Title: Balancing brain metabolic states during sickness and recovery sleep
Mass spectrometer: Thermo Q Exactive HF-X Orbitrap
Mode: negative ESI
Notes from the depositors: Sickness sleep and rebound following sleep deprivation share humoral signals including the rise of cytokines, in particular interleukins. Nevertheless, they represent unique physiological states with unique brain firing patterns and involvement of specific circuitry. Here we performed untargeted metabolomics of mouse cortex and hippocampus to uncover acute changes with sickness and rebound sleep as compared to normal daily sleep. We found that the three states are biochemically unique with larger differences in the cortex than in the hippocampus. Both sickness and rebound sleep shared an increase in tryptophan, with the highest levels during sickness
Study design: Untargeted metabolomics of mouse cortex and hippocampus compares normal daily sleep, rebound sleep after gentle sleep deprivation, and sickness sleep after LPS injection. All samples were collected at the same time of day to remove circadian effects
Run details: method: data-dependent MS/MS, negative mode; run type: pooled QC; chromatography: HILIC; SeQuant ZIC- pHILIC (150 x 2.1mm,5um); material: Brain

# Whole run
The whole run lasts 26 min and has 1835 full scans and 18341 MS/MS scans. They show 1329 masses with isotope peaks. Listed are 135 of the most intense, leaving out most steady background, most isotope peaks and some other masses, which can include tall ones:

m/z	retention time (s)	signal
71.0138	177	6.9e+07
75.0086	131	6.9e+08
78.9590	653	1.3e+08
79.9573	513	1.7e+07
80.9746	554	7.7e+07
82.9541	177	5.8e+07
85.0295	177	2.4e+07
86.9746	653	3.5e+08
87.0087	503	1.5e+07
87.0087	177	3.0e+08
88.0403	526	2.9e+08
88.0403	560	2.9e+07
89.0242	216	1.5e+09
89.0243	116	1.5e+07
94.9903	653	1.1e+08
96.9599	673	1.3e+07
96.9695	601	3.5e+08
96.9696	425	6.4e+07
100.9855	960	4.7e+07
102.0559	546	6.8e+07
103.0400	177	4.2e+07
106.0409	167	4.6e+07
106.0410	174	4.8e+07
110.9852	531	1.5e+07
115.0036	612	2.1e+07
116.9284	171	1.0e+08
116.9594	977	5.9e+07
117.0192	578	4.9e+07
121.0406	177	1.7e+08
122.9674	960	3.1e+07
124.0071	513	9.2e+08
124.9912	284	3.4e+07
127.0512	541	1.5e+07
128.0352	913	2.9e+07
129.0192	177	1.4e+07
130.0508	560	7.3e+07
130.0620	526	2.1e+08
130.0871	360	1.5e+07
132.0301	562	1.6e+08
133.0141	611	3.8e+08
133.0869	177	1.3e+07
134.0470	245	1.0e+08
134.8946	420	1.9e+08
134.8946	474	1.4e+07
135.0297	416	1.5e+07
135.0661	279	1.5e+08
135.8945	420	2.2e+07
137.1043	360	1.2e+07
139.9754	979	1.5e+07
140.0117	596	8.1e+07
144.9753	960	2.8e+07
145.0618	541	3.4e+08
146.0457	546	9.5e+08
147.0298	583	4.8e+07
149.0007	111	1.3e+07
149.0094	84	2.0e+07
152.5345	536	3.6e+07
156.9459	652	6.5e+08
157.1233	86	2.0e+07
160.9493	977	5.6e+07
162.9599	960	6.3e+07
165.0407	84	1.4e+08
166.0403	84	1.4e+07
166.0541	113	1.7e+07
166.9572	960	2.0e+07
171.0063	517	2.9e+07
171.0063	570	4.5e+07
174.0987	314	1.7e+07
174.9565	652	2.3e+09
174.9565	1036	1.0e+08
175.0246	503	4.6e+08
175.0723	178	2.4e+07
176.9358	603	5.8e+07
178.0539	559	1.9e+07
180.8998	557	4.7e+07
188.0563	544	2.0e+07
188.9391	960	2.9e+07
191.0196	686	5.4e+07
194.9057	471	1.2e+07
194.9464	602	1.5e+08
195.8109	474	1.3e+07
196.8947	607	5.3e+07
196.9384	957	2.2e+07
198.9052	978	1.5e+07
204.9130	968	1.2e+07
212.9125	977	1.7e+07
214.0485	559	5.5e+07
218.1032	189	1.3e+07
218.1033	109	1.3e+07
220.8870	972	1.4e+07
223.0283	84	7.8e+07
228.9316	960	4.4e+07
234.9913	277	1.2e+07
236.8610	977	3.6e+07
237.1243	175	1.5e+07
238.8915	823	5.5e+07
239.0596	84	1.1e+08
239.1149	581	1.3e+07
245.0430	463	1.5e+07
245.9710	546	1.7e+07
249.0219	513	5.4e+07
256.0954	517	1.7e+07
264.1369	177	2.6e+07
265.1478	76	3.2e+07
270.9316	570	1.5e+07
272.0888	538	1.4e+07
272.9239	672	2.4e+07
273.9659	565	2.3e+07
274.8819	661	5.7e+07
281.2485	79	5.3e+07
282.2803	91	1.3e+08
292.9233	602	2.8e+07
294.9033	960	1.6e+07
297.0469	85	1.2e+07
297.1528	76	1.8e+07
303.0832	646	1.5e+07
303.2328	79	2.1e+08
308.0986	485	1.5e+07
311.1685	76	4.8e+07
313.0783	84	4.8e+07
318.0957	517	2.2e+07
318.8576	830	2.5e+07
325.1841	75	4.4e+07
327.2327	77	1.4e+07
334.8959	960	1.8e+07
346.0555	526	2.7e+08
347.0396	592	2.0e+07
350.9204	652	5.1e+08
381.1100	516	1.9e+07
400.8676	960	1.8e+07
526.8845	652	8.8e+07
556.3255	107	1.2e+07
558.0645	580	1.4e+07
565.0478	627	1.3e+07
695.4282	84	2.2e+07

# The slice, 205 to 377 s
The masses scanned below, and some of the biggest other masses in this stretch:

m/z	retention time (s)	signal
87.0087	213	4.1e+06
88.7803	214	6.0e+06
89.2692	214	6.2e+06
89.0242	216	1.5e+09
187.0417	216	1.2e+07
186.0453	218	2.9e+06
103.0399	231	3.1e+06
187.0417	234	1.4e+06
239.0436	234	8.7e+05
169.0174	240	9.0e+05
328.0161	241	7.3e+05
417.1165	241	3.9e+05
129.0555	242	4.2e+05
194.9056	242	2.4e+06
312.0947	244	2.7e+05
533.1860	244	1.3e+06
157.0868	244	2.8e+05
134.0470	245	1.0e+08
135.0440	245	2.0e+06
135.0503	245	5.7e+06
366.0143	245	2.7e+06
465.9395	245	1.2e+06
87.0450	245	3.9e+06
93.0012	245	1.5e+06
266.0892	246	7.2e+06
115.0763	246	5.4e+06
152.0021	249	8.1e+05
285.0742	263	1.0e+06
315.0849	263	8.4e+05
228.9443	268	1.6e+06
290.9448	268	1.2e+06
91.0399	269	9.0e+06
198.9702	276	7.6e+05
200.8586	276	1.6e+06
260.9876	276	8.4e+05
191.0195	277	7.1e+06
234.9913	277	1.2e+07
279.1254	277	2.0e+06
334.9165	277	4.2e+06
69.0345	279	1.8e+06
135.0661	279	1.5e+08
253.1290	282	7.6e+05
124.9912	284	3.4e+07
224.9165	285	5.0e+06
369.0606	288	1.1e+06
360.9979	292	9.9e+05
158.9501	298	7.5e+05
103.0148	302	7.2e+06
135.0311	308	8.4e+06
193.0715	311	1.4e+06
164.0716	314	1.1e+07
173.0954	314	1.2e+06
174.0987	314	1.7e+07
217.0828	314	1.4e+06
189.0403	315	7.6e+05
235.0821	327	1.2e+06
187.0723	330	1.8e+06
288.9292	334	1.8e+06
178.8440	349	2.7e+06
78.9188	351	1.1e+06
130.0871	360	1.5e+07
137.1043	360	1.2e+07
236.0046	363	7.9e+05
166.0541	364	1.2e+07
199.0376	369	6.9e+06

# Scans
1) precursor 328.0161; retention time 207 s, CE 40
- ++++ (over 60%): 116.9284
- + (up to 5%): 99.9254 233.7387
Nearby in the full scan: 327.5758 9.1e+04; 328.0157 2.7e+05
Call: Reads as inorganic or metal-containing ion.

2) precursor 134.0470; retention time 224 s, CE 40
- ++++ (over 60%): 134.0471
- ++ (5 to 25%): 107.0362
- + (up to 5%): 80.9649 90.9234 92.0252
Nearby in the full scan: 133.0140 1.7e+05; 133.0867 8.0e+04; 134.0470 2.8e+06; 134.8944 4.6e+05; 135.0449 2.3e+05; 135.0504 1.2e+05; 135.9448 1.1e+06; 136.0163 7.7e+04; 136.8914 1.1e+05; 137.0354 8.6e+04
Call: The ion is C5H4N5-.
Fragment ions:
92.0252 = C4H2N3- (CH2N2 lost)
107.0362 = C4H3N4- (HCN lost)
134.0471 = precursor

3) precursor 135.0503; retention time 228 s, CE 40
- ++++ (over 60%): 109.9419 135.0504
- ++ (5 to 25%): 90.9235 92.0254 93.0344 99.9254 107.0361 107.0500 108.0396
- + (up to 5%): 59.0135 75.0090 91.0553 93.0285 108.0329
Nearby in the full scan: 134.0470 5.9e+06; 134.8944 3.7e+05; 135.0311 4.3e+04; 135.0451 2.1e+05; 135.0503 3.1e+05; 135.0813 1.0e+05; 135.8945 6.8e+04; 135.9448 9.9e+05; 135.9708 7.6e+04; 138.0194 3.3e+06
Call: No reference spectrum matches. No formula scored well. The spectrum may be mixed.

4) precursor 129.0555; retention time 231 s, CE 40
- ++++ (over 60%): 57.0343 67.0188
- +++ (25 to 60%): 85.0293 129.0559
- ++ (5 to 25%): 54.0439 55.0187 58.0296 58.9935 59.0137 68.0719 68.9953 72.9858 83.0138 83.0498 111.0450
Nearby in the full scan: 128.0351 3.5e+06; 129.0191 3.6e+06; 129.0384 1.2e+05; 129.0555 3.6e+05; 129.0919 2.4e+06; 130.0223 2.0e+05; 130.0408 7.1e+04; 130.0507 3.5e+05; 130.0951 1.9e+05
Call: The ion is C6H9O3-.
Fragment ions:
55.0187 = C3H3O- (C3H6O2 lost)
57.0343 = C3H5O- (C3H4O2 lost)
59.0137 = C2H3O2- (C4H6O lost)
67.0188 = C4H3O- (C2H6O2 lost)
83.0138 = C4H3O2- (C2H6O lost)
83.0498 = C5H7O- (CH2O2 lost)
85.0293 = C4H5O2- (C2H4O lost)
111.0450 = C6H7O2- (H2O lost)
129.0559 = precursor

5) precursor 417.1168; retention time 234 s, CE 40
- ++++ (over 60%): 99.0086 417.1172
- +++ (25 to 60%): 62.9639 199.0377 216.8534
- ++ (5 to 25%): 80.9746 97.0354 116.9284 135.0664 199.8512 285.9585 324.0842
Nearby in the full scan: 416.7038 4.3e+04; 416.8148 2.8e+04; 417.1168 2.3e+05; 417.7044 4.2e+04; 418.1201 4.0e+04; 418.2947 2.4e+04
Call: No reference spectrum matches. No formula scored well. By mass alone: 135.0664 C5H11O4-, 99.0086 C4H3O3-.

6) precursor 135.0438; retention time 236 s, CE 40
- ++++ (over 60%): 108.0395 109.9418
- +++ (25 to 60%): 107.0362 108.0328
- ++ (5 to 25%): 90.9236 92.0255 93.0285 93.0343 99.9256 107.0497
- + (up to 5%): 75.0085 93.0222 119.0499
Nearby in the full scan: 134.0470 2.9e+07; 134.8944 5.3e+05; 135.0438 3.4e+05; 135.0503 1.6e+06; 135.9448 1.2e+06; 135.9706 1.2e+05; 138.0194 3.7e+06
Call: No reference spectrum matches. No formula scored well. By mass alone: 107.0497 C7H7O-, 107.0362 C4H3N4-, 93.0343 C6H5O-, 92.0255 C4H2N3-. The spectrum may be mixed.

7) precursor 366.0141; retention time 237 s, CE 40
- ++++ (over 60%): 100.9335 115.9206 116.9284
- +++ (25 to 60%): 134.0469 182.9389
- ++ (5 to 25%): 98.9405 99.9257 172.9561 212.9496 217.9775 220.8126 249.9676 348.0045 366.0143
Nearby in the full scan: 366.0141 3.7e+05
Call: Reads as inorganic or metal-containing ion.

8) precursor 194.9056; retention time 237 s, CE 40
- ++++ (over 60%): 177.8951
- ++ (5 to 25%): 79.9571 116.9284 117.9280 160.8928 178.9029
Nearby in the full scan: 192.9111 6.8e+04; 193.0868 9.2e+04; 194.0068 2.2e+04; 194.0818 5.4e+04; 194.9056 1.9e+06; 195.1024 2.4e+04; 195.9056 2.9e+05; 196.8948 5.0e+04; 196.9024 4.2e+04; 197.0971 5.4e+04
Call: Reads as inorganic or metal-containing ion.

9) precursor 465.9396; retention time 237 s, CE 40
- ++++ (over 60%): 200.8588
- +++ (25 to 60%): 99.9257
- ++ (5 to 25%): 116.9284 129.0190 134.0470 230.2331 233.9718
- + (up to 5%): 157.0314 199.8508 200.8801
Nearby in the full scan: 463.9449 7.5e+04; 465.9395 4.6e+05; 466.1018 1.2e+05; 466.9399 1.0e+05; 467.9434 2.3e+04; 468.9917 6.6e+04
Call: Reads as inorganic or metal-containing ion.

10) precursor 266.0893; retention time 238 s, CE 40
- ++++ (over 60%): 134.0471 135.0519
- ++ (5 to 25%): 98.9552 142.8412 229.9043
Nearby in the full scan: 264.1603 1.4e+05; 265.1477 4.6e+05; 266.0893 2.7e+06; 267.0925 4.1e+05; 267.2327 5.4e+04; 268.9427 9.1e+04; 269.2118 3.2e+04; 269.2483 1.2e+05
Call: C10H12N5O4-; most likely C10H13N5O4 as [M-H]-. No structure assigned.
Structure candidates for C10H13N5O4 [M-H]-, most likely first:
0.37 Adenosine, Nc1ncnc2c1ncn2C1OC(CO)C(O)C1O
0.06 2-(hydroxymethyl)-5-(2-imino-1H-purin-9-yl)oxolane-3,4-diol, N=c1nc2c(c[nH]1)ncn2C1OC(CO)C(O)C1O
0.05 Nc1nncc2c1ncn2C1OC(CO)C(O)C1O
0.04 Nc1nccc2c1nnn2C1OC(CO)C(O)C1O
0.48 none of these
Fragment ions:
134.0471 = C5H4N5-

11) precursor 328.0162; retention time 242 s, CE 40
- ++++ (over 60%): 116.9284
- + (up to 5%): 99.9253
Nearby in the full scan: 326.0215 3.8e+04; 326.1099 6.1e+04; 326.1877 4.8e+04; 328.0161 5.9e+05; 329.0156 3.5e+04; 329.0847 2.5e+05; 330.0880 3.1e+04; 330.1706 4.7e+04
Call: Reads as inorganic or metal-containing ion.

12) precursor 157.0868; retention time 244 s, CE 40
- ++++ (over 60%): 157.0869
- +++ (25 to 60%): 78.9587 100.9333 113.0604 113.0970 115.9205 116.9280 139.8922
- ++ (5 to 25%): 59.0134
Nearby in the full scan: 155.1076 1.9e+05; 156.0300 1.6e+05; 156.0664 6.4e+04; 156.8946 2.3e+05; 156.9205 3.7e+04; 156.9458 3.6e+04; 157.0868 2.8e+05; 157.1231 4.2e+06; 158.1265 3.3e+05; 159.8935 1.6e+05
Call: The ion is C8H13O3-. The spectrum may be mixed.

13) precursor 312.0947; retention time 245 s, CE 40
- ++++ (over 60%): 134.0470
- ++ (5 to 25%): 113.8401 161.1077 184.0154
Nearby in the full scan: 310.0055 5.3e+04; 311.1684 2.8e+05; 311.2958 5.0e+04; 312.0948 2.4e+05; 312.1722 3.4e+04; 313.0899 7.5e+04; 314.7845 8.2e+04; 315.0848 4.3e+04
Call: Appears at about the same time as scan 10, and together they fit one molecule, C10H13N5O4, as [M-H]- there and [M+HCOO]- here. The ion is then C11H14N5O6-.
Fragment ions:
134.0470 = C5H4N5-
161.1077 = C10H13N2-

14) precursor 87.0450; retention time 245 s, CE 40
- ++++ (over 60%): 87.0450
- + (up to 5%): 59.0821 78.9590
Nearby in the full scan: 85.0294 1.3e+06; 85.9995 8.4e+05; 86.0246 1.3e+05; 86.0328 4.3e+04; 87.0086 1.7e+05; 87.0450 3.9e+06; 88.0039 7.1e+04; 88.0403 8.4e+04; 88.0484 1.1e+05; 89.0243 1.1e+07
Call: Ion formula probably C4H7O2-. Another ion of the same compound would help confirm this.

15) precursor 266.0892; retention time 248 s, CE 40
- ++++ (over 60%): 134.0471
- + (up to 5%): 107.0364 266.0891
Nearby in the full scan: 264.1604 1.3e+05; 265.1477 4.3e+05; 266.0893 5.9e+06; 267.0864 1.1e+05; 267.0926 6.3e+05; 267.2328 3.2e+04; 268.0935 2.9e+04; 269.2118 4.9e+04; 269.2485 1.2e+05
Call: [M-H]- of C10H13N5O4, probably Adenosine, Nc1ncnc2c1ncn2C1OC(CO)C(O)C1O.
Structure candidates for C10H13N5O4 [M-H]-, most likely first:
0.78 Adenosine, Nc1ncnc2c1ncn2C1OC(CO)C(O)C1O
0.22 none of these
Fragment ions:
134.0471 = C5H4N5- deprotonated adenine
266.0891 = precursor

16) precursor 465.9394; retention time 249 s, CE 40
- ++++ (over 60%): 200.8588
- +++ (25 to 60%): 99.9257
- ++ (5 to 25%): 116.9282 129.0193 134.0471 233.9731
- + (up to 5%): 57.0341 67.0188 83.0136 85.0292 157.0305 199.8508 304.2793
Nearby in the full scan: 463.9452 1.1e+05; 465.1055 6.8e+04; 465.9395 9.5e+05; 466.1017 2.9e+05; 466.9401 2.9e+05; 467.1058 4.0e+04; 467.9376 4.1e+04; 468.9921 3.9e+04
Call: Reads as inorganic or metal-containing ion.

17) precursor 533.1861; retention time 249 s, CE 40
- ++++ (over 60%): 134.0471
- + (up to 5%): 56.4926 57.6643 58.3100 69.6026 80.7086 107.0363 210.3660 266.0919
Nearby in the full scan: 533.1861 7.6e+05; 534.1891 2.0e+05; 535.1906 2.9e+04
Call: Appears at about the same time as scan 15, and the two masses fit one molecule, C10H13N5O4, as [M-H]- there and [2M-H]- here. [2M-H]- of C10H13N5O4; probably Adenosine, Nc1ncnc2c1ncn2C1OC(CO)C(O)C1O or a near isomer. Another ion of the same compound would help confirm this.
Fragment ions:
134.0471 = C5H4N5-

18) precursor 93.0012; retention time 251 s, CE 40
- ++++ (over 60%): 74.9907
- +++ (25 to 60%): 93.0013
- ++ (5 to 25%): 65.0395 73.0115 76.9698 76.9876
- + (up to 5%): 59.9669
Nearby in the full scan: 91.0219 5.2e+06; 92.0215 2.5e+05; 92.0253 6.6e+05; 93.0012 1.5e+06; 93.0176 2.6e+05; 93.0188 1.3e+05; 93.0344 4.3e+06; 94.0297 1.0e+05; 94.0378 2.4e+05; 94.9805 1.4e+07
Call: Ion formula probably C2H5O2S-. Another ion of the same compound would help confirm this. The spectrum may be mixed.
Fragment ions:
74.9907 = C2H3OS- (H2O lost)
76.9698 = CHO2S- (CH4 lost)
93.0013 = precursor

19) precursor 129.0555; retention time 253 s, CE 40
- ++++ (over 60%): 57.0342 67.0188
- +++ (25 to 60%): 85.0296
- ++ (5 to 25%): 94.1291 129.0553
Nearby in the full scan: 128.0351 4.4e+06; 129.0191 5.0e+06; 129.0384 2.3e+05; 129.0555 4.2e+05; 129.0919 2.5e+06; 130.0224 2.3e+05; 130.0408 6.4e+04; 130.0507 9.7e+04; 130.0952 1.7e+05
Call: The ion is C6H9O3-.
Fragment ions:
57.0342 = C3H5O- (C3H4O2 lost)
67.0188 = C4H3O- (C2H6O2 lost)
85.0296 = C4H5O2- (C2H4O lost)
129.0553 = precursor

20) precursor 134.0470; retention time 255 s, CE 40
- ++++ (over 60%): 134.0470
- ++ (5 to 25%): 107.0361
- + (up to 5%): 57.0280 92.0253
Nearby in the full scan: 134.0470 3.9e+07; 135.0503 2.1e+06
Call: The ion is C5H4N5-. Possibly formed in the source.
Fragment ions:
92.0253 = C4H2N3- (CH2N2 lost)
107.0361 = C4H3N4- (HCN lost)
134.0470 = precursor

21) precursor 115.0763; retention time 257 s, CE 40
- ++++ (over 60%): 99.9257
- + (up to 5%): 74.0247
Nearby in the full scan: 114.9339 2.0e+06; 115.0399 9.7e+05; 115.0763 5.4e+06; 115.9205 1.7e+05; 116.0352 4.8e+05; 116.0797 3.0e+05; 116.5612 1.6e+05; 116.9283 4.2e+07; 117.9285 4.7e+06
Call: Ion formula probably C6H11O2-. Some main peaks are unassigned, so the spectrum may be mixed.

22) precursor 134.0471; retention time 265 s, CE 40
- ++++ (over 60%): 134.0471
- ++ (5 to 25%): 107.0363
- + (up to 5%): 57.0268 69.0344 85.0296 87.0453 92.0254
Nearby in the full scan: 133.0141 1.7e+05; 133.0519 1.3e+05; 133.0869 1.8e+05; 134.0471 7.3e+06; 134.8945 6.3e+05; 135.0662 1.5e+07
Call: The ion is C5H4N5-.
Fragment ions:
92.0254 = C4H2N3- (CH2N2 lost)
107.0363 = C4H3N4- (HCN lost)
134.0471 = precursor

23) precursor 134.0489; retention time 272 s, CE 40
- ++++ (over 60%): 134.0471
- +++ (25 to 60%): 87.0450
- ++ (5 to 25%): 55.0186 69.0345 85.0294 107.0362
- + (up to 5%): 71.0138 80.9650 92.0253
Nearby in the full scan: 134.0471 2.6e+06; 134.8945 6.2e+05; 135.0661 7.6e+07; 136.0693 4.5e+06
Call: Ion formula probably C5H4N5-.

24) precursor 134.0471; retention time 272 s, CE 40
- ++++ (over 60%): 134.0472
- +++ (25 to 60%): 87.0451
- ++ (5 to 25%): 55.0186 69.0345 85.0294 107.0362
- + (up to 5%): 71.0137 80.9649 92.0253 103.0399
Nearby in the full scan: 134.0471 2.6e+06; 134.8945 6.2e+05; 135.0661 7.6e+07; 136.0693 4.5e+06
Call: The ion is C5H4N5-.

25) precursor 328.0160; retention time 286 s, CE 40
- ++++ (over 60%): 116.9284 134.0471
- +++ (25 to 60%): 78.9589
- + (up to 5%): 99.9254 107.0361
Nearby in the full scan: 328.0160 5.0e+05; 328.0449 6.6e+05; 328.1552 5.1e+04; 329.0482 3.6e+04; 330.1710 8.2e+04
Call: Reads as inorganic or metal-containing ion. The spectrum may be mixed.

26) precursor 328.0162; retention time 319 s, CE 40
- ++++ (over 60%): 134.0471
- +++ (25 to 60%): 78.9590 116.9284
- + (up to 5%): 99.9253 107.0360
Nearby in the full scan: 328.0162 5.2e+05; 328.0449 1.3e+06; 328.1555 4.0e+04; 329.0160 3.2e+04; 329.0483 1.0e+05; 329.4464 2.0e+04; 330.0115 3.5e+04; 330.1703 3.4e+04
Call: Reads as inorganic or metal-containing ion. This scan alone may not settle the call. The spectrum may be mixed.

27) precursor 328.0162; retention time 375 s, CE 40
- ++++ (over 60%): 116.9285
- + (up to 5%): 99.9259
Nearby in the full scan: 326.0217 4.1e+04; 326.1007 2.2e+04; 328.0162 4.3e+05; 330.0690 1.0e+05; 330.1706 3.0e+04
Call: Reads as inorganic or metal-containing ion.

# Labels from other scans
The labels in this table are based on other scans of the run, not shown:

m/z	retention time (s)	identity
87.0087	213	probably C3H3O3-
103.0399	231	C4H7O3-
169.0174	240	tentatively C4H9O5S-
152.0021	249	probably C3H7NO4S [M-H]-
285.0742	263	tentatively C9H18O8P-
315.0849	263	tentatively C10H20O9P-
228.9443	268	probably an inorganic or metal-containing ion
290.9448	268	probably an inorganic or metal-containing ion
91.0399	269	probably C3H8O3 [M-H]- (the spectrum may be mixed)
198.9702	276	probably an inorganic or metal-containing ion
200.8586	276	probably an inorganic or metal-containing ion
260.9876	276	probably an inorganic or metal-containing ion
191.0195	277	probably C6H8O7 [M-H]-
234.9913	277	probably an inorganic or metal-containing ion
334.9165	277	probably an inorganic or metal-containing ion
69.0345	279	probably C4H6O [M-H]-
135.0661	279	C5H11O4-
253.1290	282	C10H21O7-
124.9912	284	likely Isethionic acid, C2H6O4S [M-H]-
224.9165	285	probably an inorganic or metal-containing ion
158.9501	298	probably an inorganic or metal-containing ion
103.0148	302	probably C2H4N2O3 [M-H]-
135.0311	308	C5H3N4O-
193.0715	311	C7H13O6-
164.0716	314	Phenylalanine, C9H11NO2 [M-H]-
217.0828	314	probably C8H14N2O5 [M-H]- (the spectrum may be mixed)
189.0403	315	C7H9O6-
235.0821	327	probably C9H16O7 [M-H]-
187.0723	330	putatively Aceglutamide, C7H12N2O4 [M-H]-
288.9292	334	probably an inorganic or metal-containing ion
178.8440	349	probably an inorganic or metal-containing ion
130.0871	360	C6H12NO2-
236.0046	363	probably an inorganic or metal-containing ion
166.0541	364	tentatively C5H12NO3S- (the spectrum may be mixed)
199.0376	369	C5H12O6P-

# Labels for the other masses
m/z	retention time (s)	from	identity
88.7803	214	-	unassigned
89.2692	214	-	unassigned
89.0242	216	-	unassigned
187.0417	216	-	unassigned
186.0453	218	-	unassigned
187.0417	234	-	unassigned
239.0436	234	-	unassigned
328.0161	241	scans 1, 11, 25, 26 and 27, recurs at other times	probably an inorganic or metal-containing ion (perhaps background, or a peak's tail)
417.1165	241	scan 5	unassigned
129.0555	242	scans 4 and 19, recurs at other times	C6H9O3- (perhaps background, or a peak's tail)
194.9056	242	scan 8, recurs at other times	probably an inorganic or metal-containing ion (perhaps background, or a peak's tail)
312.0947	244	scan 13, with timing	probably [M+HCOO]- of the molecule that gives 266.0892 (likely Adenosine)
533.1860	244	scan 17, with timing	probably [2M-H]- of the molecule that gives 266.0892 (likely Adenosine)
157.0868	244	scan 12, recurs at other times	probably C8H13O3- (the spectrum may be mixed) (perhaps background, or a peak's tail)
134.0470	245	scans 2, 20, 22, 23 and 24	C5H4N5-
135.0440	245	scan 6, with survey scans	probably an isotope peak of 134.0470
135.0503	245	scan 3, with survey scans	probably an isotope peak of 134.0470
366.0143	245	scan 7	probably an inorganic or metal-containing ion
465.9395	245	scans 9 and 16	probably an inorganic or metal-containing ion
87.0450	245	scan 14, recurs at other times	tentatively C4H7O2- (perhaps background, or a peak's tail)
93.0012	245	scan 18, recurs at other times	tentatively C2H5O2S- (the spectrum may be mixed) (perhaps background, or a peak's tail)
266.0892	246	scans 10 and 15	likely Adenosine, C10H13N5O4 [M-H]-
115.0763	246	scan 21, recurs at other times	tentatively C6H11O2- (the spectrum may be mixed) (perhaps background, or a peak's tail)
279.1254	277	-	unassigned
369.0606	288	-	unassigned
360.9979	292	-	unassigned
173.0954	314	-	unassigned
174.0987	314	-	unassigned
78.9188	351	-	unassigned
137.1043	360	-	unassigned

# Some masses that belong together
- At 246 s, 3 masses probably come from one molecule, likely Adenosine (C10H13N5O4): 266.0892 [M-H]-, 312.0947 [M+HCOO]- and 533.1860 [2M-H]-.